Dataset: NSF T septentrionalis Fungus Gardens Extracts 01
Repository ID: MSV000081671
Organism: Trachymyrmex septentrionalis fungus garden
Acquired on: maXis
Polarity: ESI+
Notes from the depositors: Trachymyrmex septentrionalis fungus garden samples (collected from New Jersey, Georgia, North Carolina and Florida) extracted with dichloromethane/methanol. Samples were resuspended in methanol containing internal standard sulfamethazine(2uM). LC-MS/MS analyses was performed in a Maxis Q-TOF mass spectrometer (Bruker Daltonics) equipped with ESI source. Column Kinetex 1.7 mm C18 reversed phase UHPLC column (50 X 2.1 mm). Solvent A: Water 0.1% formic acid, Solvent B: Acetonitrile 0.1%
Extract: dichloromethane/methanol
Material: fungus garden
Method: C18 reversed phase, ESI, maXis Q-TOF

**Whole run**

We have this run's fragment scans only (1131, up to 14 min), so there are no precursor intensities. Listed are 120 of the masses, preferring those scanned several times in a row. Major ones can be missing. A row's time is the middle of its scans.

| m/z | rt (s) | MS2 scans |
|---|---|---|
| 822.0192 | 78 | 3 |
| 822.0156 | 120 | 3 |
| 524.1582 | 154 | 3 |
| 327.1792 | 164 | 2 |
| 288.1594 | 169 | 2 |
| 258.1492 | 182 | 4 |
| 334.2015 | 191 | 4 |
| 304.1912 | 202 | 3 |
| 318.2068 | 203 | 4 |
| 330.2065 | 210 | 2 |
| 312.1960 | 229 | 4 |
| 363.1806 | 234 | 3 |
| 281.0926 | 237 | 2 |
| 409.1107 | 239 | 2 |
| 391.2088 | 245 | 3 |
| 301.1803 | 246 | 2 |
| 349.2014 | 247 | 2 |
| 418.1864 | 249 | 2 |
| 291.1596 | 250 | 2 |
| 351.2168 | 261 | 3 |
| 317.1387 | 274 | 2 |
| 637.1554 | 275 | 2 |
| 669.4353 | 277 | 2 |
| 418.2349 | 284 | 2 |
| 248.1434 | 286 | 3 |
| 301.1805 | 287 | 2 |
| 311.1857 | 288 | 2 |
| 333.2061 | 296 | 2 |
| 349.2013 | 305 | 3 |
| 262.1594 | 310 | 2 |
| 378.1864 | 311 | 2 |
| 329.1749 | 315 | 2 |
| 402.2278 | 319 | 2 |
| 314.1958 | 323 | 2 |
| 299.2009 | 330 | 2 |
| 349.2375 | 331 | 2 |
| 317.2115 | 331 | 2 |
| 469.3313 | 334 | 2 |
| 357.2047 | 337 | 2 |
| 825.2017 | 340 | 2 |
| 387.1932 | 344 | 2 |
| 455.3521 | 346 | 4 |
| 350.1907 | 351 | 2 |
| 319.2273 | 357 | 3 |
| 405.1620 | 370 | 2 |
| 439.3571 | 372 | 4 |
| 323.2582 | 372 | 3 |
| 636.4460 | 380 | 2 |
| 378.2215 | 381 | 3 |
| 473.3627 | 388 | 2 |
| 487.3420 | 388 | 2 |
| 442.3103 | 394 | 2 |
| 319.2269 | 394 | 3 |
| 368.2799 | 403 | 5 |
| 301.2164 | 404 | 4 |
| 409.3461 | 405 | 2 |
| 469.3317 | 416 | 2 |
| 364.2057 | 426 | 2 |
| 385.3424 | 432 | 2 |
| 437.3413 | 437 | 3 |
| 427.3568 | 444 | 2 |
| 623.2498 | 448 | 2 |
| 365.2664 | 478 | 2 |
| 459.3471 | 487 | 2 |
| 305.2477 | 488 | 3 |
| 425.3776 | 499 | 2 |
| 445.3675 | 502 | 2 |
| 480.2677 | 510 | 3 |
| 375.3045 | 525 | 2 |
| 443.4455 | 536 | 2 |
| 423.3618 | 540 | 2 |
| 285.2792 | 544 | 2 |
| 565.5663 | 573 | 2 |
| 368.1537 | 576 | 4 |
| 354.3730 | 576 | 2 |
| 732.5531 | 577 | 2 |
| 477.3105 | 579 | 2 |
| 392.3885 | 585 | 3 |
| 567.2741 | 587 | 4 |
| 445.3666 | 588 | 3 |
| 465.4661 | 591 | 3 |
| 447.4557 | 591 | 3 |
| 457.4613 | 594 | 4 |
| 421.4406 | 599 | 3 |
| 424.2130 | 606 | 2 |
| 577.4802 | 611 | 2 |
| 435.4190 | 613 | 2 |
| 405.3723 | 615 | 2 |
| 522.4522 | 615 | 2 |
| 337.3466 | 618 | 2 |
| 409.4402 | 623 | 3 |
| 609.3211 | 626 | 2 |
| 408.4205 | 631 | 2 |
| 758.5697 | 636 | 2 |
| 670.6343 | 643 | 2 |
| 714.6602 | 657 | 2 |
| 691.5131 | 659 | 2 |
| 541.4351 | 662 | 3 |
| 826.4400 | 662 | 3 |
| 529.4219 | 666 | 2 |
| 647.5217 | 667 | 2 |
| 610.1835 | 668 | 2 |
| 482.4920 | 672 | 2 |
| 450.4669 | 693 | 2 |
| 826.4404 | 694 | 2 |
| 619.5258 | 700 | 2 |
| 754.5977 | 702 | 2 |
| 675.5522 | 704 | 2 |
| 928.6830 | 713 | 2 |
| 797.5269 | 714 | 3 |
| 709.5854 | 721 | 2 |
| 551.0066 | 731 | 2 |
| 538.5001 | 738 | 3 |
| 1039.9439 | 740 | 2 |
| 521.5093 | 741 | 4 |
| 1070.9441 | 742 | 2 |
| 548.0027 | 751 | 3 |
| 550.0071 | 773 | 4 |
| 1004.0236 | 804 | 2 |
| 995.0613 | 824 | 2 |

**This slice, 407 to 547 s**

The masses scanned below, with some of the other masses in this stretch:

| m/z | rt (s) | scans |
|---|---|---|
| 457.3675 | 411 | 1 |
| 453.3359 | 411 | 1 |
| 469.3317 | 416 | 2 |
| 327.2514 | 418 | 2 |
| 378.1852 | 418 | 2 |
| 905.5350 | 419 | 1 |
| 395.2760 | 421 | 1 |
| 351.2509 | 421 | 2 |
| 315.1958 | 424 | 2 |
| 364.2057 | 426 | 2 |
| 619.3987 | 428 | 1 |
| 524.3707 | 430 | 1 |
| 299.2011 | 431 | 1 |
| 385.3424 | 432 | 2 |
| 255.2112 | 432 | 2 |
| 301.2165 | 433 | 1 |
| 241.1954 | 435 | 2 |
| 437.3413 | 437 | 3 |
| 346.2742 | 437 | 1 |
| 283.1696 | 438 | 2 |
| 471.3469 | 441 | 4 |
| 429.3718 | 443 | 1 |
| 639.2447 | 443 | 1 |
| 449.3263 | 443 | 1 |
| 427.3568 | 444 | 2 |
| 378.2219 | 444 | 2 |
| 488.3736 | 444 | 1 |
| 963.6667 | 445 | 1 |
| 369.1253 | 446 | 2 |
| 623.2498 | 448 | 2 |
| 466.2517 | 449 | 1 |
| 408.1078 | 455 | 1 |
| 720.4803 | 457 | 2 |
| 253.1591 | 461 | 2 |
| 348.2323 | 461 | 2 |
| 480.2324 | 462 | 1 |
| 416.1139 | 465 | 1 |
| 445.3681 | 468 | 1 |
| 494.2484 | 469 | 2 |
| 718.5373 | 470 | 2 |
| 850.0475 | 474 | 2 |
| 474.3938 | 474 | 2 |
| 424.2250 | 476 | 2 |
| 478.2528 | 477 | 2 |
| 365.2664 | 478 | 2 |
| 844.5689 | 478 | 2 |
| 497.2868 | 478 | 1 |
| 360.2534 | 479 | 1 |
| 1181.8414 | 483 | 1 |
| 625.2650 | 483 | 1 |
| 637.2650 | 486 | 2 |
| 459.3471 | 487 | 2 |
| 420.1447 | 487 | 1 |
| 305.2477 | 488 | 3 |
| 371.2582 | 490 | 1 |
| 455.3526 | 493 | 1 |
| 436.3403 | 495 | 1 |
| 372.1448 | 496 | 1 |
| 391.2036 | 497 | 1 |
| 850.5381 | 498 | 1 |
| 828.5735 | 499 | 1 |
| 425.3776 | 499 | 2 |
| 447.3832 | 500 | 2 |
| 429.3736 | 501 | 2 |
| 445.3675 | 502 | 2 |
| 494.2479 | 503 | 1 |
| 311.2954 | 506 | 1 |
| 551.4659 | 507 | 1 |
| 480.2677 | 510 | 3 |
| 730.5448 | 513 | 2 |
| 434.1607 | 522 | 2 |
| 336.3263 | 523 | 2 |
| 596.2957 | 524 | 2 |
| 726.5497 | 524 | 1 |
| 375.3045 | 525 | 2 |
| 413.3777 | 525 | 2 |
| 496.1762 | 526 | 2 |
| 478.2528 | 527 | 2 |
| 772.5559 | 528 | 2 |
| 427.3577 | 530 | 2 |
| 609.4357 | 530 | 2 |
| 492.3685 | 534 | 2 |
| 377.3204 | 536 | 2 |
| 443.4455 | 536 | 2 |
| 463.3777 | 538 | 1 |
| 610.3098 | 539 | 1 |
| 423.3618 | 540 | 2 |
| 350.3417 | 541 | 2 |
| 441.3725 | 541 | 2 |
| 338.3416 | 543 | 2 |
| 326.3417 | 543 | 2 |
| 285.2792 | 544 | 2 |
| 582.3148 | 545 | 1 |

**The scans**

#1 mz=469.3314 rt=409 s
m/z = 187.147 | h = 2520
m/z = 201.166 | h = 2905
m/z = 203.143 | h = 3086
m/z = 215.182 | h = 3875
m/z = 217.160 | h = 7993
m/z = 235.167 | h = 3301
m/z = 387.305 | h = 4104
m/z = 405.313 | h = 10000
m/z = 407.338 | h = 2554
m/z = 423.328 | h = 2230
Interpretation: Assigned ions: 405.313 C29H41O+, 387.305 C29H39+. The ion is C30H45O4+.

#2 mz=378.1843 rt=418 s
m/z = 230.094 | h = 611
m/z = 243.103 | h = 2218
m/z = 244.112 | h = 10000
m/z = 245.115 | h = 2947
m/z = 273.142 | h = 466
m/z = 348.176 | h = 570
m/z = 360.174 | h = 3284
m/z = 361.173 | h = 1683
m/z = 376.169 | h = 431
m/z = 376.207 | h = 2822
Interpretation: Neutral losses: H2O to 360.174. Tentative formulas, best first: C19H28N3O3S+ 0.34. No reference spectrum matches.

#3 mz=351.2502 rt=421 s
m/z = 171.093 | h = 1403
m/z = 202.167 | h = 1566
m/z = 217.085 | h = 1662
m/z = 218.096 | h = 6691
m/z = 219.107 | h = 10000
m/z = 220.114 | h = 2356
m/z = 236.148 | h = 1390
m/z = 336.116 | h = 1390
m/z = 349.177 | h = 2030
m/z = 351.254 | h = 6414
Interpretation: Ion formula probably C19H36NaO4+. Another ion of the same compound would help confirm this.

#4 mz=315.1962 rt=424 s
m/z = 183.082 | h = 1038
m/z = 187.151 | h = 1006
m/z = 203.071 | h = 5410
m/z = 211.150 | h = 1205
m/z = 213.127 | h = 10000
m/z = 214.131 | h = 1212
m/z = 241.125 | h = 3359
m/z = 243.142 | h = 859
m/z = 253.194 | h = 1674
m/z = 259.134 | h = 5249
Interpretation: Neutral losses: C4H8 to 259.134. The ion is C20H27O3+. A better scan would help confirm this.

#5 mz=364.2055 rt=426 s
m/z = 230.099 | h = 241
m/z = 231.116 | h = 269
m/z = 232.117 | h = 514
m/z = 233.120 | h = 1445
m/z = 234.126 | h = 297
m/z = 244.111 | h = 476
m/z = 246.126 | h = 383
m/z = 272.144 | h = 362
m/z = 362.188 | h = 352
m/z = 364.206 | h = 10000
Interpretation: C27H26N+; most likely C27H25N as [M+H]+. No structure assigned. A better scan would help confirm this.
Possible structures for C27H25N [M+H]+ (probability): Cc1cc(C)cc(-c2nccc3c4ccc(c23)CCc2ccc(cc2)CC4)c1 0.07; 4,5-dibenzylidene-1,2,3,6,7,8-hexahydroacridine, C(=C1CCCc2cc3c(nc21)C(=Cc1ccccc1)CCC3)c1ccccc1 0.03; not listed 0.90

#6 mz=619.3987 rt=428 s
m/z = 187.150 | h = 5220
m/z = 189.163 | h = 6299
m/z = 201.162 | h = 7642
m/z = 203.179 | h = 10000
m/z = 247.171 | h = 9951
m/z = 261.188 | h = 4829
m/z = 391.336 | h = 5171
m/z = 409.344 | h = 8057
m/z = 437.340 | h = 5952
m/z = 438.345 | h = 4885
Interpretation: Ion formula probably C39H55O6+. A better scan would help confirm this.

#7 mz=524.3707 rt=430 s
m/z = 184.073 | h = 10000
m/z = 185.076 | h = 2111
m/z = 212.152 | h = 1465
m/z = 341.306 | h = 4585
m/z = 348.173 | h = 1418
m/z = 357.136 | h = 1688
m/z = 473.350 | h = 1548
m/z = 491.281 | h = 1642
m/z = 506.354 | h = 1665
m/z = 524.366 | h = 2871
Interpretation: The ion is C26H55NO7P+.

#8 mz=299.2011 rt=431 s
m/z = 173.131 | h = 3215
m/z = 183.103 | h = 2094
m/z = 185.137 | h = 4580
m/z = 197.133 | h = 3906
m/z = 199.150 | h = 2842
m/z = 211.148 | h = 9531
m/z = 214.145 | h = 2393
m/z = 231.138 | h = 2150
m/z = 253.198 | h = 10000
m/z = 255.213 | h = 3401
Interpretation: Neutral losses: CO2 to 255.213, C5H8 to 231.138. The ion is C20H27O2+. A better scan would help confirm this.

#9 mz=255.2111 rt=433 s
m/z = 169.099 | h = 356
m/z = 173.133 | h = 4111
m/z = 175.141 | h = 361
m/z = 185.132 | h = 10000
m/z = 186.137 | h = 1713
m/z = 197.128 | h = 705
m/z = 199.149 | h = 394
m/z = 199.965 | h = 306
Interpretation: Ion formula probably C19H27+. Possibly formed in the source.

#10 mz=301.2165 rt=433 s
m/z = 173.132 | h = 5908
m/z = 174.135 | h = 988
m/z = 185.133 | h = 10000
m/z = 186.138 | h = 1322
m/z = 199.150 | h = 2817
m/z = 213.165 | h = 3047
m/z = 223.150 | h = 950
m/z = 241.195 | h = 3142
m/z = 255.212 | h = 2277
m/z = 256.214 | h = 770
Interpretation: Neutral losses: CH2O2 to 255.212, C2H4O2 to 241.195. The ion is C20H29O2+. A better scan would help confirm this.
Possible structures for C20H28O2 [M+H]+ (probability): dehydroabietic acid, CC(C)c1ccc2c(c1)CCC1C(C)(C(=O)O)CCCC21C 0.09; CC(C)c1ccc2c(c1)CCC1C(C)(OC=O)CCCC21C 0.05; C=C1CC2C1CC=C1C2CCC2C(C)(C(=O)O)CCCC12C 0.03; not listed 0.83

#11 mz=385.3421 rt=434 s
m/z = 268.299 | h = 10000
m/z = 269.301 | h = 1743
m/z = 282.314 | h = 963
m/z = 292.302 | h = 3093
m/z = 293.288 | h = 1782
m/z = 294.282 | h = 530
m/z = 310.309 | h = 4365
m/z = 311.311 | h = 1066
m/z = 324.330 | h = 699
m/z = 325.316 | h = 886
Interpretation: Ion formula probably C22H45N2O3+. A better scan would help confirm this.

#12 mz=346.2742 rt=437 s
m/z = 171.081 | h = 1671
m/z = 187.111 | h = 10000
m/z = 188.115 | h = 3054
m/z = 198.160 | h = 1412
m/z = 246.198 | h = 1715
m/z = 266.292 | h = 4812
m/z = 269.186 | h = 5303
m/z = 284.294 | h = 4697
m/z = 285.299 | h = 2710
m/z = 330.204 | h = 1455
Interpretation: Ion formula probably C22H36NO2+. Some main peaks are unassigned, so the spectrum may be mixed.

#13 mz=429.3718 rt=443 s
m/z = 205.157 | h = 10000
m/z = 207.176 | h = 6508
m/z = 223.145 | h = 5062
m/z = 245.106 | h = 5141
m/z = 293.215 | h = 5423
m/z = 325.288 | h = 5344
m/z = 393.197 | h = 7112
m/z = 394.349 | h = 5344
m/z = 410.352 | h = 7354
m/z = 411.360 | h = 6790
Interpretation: Neutral losses: H2O to 411.360. Peaks explained: 411.360 C29H47O+, 325.288 C24H37+. Ion formula probably C29H49O2+.

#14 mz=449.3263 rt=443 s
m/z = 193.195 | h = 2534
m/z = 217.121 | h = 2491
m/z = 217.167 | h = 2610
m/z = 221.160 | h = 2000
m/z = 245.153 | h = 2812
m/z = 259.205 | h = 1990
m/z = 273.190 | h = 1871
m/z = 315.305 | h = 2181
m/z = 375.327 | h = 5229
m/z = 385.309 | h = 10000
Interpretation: Neutral losses: CH2O2 + H2O to 385.309, C2H2O3 to 375.327. Peaks explained: 385.309 C26H41O2+, 375.327 C25H43O2+, 245.153 C16H21O2+, 193.195 C14H25+. Ion formula probably C27H45O5+.

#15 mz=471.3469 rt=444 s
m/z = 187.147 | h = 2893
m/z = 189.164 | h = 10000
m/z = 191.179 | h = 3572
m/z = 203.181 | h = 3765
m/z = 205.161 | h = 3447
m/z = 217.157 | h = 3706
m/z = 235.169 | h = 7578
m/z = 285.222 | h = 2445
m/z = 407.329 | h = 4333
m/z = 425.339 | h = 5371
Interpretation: Fragment formulas: 425.339 C29H45O2+, 407.329 C29H43O+, 235.169 C15H23O2+, 191.179 C14H23+, 189.164 C14H21+, 187.147 C14H19+. C30H47O4+; most likely C30H46O4 as [M+H]+. No structure assigned. Class: Prenol lipids.

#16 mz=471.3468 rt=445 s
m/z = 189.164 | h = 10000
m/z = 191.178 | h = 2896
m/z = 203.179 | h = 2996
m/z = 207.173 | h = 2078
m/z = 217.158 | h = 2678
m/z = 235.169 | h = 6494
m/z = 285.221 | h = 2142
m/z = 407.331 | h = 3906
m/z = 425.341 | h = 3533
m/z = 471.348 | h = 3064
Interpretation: Peaks explained: 235.169 C15H23O2+, 189.164 C14H21+. C30H47O4+; most likely C30H46O4 as [M+H]+. No structure assigned.

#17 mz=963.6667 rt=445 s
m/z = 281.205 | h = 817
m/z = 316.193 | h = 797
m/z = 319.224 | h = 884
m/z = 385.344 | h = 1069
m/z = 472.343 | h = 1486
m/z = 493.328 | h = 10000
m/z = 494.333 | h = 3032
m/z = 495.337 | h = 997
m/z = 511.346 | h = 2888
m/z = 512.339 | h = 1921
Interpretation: The ion is C60H92NaO8+. A better scan would help confirm this.

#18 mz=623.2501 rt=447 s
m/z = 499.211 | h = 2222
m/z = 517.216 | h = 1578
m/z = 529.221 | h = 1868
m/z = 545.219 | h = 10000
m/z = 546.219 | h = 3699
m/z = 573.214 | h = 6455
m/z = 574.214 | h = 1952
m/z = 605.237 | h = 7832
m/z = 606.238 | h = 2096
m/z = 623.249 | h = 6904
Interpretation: C35H35N4O7+; most likely C35H34N4O7 as [M+H]+. No structure assigned. Class: Tetrapyrroles and derivatives.

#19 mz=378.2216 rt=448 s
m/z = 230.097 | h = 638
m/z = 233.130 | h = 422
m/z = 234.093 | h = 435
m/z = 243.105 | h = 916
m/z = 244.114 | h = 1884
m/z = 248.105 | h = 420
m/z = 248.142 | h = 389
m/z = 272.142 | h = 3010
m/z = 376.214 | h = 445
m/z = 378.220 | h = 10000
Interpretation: Fragments: 272.142 C20H18N+, 248.142 C18H18N+, 230.097 C17H12N+. Ion formula probably C28H28N+.

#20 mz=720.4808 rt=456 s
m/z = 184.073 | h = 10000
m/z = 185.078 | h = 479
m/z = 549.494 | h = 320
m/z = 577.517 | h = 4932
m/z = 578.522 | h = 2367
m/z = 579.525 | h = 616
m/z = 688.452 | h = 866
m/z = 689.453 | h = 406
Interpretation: Assigned ions: 688.452 C36H67NO9P+, 184.073 C5H15NO4P+. [M+H]+ of PS 31:1, C37H70NO10P.

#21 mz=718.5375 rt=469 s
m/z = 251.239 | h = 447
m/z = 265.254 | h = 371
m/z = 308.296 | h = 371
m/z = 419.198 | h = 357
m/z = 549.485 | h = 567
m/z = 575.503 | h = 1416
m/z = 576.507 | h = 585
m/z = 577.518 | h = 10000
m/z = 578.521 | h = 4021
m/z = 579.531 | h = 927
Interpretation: Fragment formulas: 577.518 C37H69O4+, 575.503 C37H67O4+, 549.485 C35H65O4+. phosphatidylethanolamine; PE 34:1; C39H76NO8P; [M+H]+.

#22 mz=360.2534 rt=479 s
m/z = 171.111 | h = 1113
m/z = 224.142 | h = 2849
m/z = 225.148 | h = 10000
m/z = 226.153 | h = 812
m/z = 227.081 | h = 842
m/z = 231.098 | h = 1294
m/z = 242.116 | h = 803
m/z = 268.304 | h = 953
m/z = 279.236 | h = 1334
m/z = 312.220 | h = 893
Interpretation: Ion formula probably C22H34NO3+.

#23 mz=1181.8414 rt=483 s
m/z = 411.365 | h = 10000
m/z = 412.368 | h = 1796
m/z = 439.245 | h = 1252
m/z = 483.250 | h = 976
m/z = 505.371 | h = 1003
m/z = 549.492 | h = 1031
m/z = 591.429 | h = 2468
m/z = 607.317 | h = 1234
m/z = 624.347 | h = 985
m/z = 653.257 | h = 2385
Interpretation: The ion is C70H117O14+. A better scan would help confirm this.

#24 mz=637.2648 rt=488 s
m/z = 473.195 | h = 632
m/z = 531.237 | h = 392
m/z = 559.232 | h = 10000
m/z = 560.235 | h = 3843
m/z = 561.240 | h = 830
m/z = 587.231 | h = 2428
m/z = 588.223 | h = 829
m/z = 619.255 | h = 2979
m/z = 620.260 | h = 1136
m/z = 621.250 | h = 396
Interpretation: Fragments: 619.255 C36H35N4O6+, 587.231 C35H31N4O5+, 559.232 C34H31N4O4+. C36H37N4O7+; most likely C36H36N4O7 as [M+H]+. No structure assigned. Class: Tetrapyrroles and derivatives.

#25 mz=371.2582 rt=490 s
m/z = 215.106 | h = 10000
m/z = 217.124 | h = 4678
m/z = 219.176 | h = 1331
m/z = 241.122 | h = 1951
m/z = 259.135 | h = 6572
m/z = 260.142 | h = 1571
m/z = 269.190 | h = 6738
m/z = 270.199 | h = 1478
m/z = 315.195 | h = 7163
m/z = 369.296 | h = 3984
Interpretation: Peaks explained: 315.195 C20H27O3+, 269.190 C19H25O+, 241.122 C16H17O2+, 215.106 C14H15O2+. The ion is C24H35O3+.

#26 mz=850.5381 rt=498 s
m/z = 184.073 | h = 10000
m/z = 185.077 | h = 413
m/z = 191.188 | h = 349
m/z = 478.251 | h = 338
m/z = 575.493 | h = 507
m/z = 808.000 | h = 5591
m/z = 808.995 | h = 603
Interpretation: [M+H]+ of PC 42:12, C50H76NO8P (rule-based lipid annotation).

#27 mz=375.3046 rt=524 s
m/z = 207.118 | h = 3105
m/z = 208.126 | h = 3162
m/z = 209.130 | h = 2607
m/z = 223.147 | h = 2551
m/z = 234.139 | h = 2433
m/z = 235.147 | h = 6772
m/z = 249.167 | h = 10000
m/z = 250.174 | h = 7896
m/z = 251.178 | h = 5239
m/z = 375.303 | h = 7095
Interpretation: Ion formula probably C28H39+. A better scan would help confirm this.

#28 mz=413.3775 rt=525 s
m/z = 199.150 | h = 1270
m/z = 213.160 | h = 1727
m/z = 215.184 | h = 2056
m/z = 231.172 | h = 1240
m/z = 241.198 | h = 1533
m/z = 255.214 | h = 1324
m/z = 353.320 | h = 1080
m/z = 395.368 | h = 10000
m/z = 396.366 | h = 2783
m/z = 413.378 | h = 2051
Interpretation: Fragment formulas: 395.368 C29H47+, 353.320 C26H41+. The ion is C29H49O+.
Possible structures (probability): Ikshusterol, CCC(CCC(C)C1CCC2C3C(O)C=C4CC(O)CCC4(C)C3CCC12C)C(C)C as [M+H-H2O]+ 0.07; 4,4-dimethyl-8,14-cholestadien-3beta-ol, CC(C)CCCC(C)C1CC=C2C3=C(CCC21C)C1(C)CCC(O)C(C)(C)C1CC3 as [M+H]+ 0.07; not listed 0.86

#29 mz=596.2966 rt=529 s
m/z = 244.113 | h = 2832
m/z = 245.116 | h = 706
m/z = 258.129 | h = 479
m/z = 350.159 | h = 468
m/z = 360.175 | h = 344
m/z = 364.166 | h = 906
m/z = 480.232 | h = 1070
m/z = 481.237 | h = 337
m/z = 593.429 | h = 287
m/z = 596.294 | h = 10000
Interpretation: Tentative formulas, best first: C32H42N3O8+ 0.10. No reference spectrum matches.

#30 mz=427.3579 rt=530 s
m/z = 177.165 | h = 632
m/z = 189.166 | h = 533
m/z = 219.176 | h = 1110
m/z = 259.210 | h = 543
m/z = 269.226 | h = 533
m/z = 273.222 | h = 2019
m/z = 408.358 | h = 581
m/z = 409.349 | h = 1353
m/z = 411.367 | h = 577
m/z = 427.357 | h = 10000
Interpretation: The ion is C29H47O2+. A better scan would help confirm this.

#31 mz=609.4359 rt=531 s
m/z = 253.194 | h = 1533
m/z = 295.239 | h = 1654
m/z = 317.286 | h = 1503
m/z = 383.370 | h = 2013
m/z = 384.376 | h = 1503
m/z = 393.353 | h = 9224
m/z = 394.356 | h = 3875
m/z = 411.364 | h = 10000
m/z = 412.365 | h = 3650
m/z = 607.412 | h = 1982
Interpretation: The ion is C35H61O8+. A better scan would help confirm this.

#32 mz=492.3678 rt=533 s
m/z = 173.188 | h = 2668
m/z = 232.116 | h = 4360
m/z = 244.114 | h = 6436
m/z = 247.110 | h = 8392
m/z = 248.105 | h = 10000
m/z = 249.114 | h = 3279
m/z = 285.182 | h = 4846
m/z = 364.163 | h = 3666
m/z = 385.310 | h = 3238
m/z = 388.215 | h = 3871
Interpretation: Ion formula probably C29H50NO5+. Some main peaks are unassigned, so the spectrum may be mixed.

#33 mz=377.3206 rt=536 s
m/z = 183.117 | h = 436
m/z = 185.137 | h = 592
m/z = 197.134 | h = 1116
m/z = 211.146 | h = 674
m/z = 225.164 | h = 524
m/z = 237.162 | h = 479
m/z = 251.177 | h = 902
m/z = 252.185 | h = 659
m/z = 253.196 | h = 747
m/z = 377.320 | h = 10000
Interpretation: Ion formula probably C28H41+. A better scan would help confirm this.

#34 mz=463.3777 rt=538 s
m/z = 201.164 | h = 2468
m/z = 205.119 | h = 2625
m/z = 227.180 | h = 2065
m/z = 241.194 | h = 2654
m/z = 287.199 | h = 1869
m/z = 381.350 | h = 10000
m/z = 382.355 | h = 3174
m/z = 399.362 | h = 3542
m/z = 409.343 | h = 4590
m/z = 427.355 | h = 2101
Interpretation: Fragment formulas: 399.362 C28H47O+, 381.350 C28H45+. C29H51O4+; most likely C29H50O4 as [M+H]+. No structure assigned.

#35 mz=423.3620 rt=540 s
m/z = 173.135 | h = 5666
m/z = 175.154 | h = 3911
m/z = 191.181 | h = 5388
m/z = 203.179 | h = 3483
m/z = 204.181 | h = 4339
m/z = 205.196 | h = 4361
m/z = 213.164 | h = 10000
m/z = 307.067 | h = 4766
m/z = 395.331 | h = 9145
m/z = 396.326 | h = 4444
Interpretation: Neutral losses: C2H4 to 395.331. Assigned product ions: 395.331 C28H43O+, 213.164 C16H21+. Ion formula probably C30H47O+. Some main peaks are unassigned, so the spectrum may be mixed.

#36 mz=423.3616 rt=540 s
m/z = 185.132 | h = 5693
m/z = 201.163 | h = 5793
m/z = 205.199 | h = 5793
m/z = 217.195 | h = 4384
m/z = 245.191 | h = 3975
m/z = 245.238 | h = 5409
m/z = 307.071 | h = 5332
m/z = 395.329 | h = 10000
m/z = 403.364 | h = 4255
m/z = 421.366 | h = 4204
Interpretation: Neutral losses: C2H4 to 395.329. Fragment formulas: 395.329 C28H43O+, 201.163 C15H21+, 185.132 C14H17+. Ion formula probably C30H47O+. Some main peaks are unassigned, so the spectrum may be mixed.

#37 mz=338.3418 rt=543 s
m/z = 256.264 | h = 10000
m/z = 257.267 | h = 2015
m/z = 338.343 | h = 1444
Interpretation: [M+H]+ of C22H43NO; probably N-cyclohexylhexadecanamide, CCCCCCCCCCCCCCCC(=O)NC1CCCCC1 or a near isomer.

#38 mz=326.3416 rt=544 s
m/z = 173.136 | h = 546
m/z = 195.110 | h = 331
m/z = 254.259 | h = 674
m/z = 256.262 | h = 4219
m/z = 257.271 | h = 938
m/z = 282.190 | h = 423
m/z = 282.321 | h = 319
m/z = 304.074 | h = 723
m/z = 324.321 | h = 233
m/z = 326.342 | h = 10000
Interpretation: [M+H]+ of C21H43NO; probably amylamine-C16:0, CCCCCCCCCCCCCCCC(=O)NCCCCC or a near isomer. A better scan would help confirm this.
Possible structures for C21H43NO [M+H]+ (probability): amylamine-C16:0, CCCCCCCCCCCCCCCC(=O)NCCCCC 0.13; not listed 0.87

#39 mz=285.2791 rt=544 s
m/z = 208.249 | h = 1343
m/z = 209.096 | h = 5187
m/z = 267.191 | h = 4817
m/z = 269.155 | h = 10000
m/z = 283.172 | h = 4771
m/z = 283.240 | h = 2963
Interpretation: Ion formula probably C18H37O2+.

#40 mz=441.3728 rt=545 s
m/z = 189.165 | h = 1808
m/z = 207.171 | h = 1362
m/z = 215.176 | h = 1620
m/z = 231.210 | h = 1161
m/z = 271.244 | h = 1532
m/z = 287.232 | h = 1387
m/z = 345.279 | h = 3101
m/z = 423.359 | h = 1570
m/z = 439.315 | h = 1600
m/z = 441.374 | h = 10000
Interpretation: Assigned product ions: 345.279 C23H37O2+, 231.210 C17H27+. The ion is C30H49O2+.

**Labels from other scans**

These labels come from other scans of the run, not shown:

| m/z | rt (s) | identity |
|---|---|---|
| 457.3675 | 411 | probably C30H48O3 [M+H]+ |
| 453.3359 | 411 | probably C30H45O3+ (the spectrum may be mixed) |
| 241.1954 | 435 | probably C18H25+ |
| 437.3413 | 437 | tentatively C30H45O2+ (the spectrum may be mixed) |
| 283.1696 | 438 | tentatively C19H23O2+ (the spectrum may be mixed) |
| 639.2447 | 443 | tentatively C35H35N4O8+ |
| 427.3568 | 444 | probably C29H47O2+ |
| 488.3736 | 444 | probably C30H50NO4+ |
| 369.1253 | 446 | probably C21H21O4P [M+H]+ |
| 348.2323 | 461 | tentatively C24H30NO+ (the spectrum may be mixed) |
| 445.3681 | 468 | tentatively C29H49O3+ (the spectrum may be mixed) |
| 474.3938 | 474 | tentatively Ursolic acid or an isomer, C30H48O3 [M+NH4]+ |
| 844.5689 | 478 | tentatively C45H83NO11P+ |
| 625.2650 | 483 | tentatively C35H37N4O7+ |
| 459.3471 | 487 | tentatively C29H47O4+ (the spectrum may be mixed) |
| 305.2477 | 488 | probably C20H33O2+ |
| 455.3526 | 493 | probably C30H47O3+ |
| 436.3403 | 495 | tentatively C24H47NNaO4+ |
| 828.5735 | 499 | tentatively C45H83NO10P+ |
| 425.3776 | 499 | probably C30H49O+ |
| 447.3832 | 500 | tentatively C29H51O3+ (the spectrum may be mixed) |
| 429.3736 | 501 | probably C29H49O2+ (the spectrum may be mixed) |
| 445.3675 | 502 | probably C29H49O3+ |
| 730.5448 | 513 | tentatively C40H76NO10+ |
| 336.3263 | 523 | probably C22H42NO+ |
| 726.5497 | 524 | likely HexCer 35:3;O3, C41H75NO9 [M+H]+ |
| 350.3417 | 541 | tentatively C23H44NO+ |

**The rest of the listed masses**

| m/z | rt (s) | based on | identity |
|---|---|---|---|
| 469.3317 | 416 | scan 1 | probably C30H45O4+ |
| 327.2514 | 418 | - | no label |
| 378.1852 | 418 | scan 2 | no label |
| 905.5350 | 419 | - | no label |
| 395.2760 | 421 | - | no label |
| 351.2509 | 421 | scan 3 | tentatively C19H36NaO4+ |
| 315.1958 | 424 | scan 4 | probably C20H27O3+ |
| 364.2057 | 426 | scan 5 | probably C27H25N [M+H]+ |
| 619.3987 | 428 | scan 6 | tentatively C39H55O6+ |
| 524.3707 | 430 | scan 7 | probably C26H55NO7P+ |
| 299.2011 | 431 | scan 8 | probably C20H27O2+ |
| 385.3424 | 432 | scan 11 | tentatively C22H45N2O3+ |
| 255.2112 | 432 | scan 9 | tentatively C19H27+ |
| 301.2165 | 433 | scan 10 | probably C20H29O2+ |
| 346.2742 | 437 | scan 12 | tentatively C22H36NO2+ (the spectrum may be mixed) |
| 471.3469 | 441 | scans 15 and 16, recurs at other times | probably C30H46O4 [M+H]+ (perhaps background, or a peak's tail) |
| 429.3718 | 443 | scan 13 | tentatively C29H49O2+ |
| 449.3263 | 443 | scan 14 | tentatively C27H45O5+ |
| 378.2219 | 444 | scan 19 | tentatively C28H28N+ |
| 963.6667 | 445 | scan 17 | probably C60H92NaO8+ |
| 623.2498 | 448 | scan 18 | probably C35H34N4O7 [M+H]+ |
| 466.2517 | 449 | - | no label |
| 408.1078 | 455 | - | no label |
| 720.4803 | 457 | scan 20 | PS 31:1, C37H70NO10P [M+H]+ |
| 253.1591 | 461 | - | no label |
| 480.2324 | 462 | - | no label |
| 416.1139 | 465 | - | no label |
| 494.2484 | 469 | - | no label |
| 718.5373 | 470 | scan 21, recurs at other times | PE 34:1, C39H76NO8P [M+H]+ (perhaps background, or a peak's tail) |
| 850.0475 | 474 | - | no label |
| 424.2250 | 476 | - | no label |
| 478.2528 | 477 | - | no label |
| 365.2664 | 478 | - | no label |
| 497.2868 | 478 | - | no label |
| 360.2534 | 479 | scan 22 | tentatively C22H34NO3+ |
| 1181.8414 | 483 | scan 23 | probably C70H117O14+ |
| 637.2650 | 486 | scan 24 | probably C36H36N4O7 [M+H]+ |
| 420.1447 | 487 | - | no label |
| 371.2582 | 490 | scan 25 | C24H35O3+ |
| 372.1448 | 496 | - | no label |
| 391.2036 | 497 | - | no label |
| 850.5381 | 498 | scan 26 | PC 42:12, C50H76NO8P [M+H]+ |
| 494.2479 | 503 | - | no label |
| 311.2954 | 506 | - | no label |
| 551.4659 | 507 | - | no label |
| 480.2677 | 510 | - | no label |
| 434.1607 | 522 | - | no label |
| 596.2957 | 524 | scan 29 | no label |
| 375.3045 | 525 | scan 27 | tentatively C28H39+ |
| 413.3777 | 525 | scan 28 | C29H49O+ |
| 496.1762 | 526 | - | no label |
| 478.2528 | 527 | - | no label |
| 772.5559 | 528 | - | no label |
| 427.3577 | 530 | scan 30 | probably C29H47O2+ |
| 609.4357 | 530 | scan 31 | probably C35H61O8+ |
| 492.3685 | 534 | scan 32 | tentatively C29H50NO5+ (the spectrum may be mixed) |
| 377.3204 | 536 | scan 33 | tentatively C28H41+ |
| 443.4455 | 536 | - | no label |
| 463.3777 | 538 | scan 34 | probably C29H50O4 [M+H]+ |
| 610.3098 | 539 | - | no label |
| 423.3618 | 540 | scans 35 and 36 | tentatively C30H47O+ (the spectrum may be mixed) |
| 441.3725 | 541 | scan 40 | probably C30H49O2+ |
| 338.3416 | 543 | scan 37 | likely N-cyclohexylhexadecanamide or an isomer, C22H43NO [M+H]+, usually a lab contaminant |
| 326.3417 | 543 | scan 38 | likely amylamine-C16:0 or an isomer, C21H43NO [M+H]+, usually a lab contaminant |
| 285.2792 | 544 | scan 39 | tentatively C18H37O2+ |
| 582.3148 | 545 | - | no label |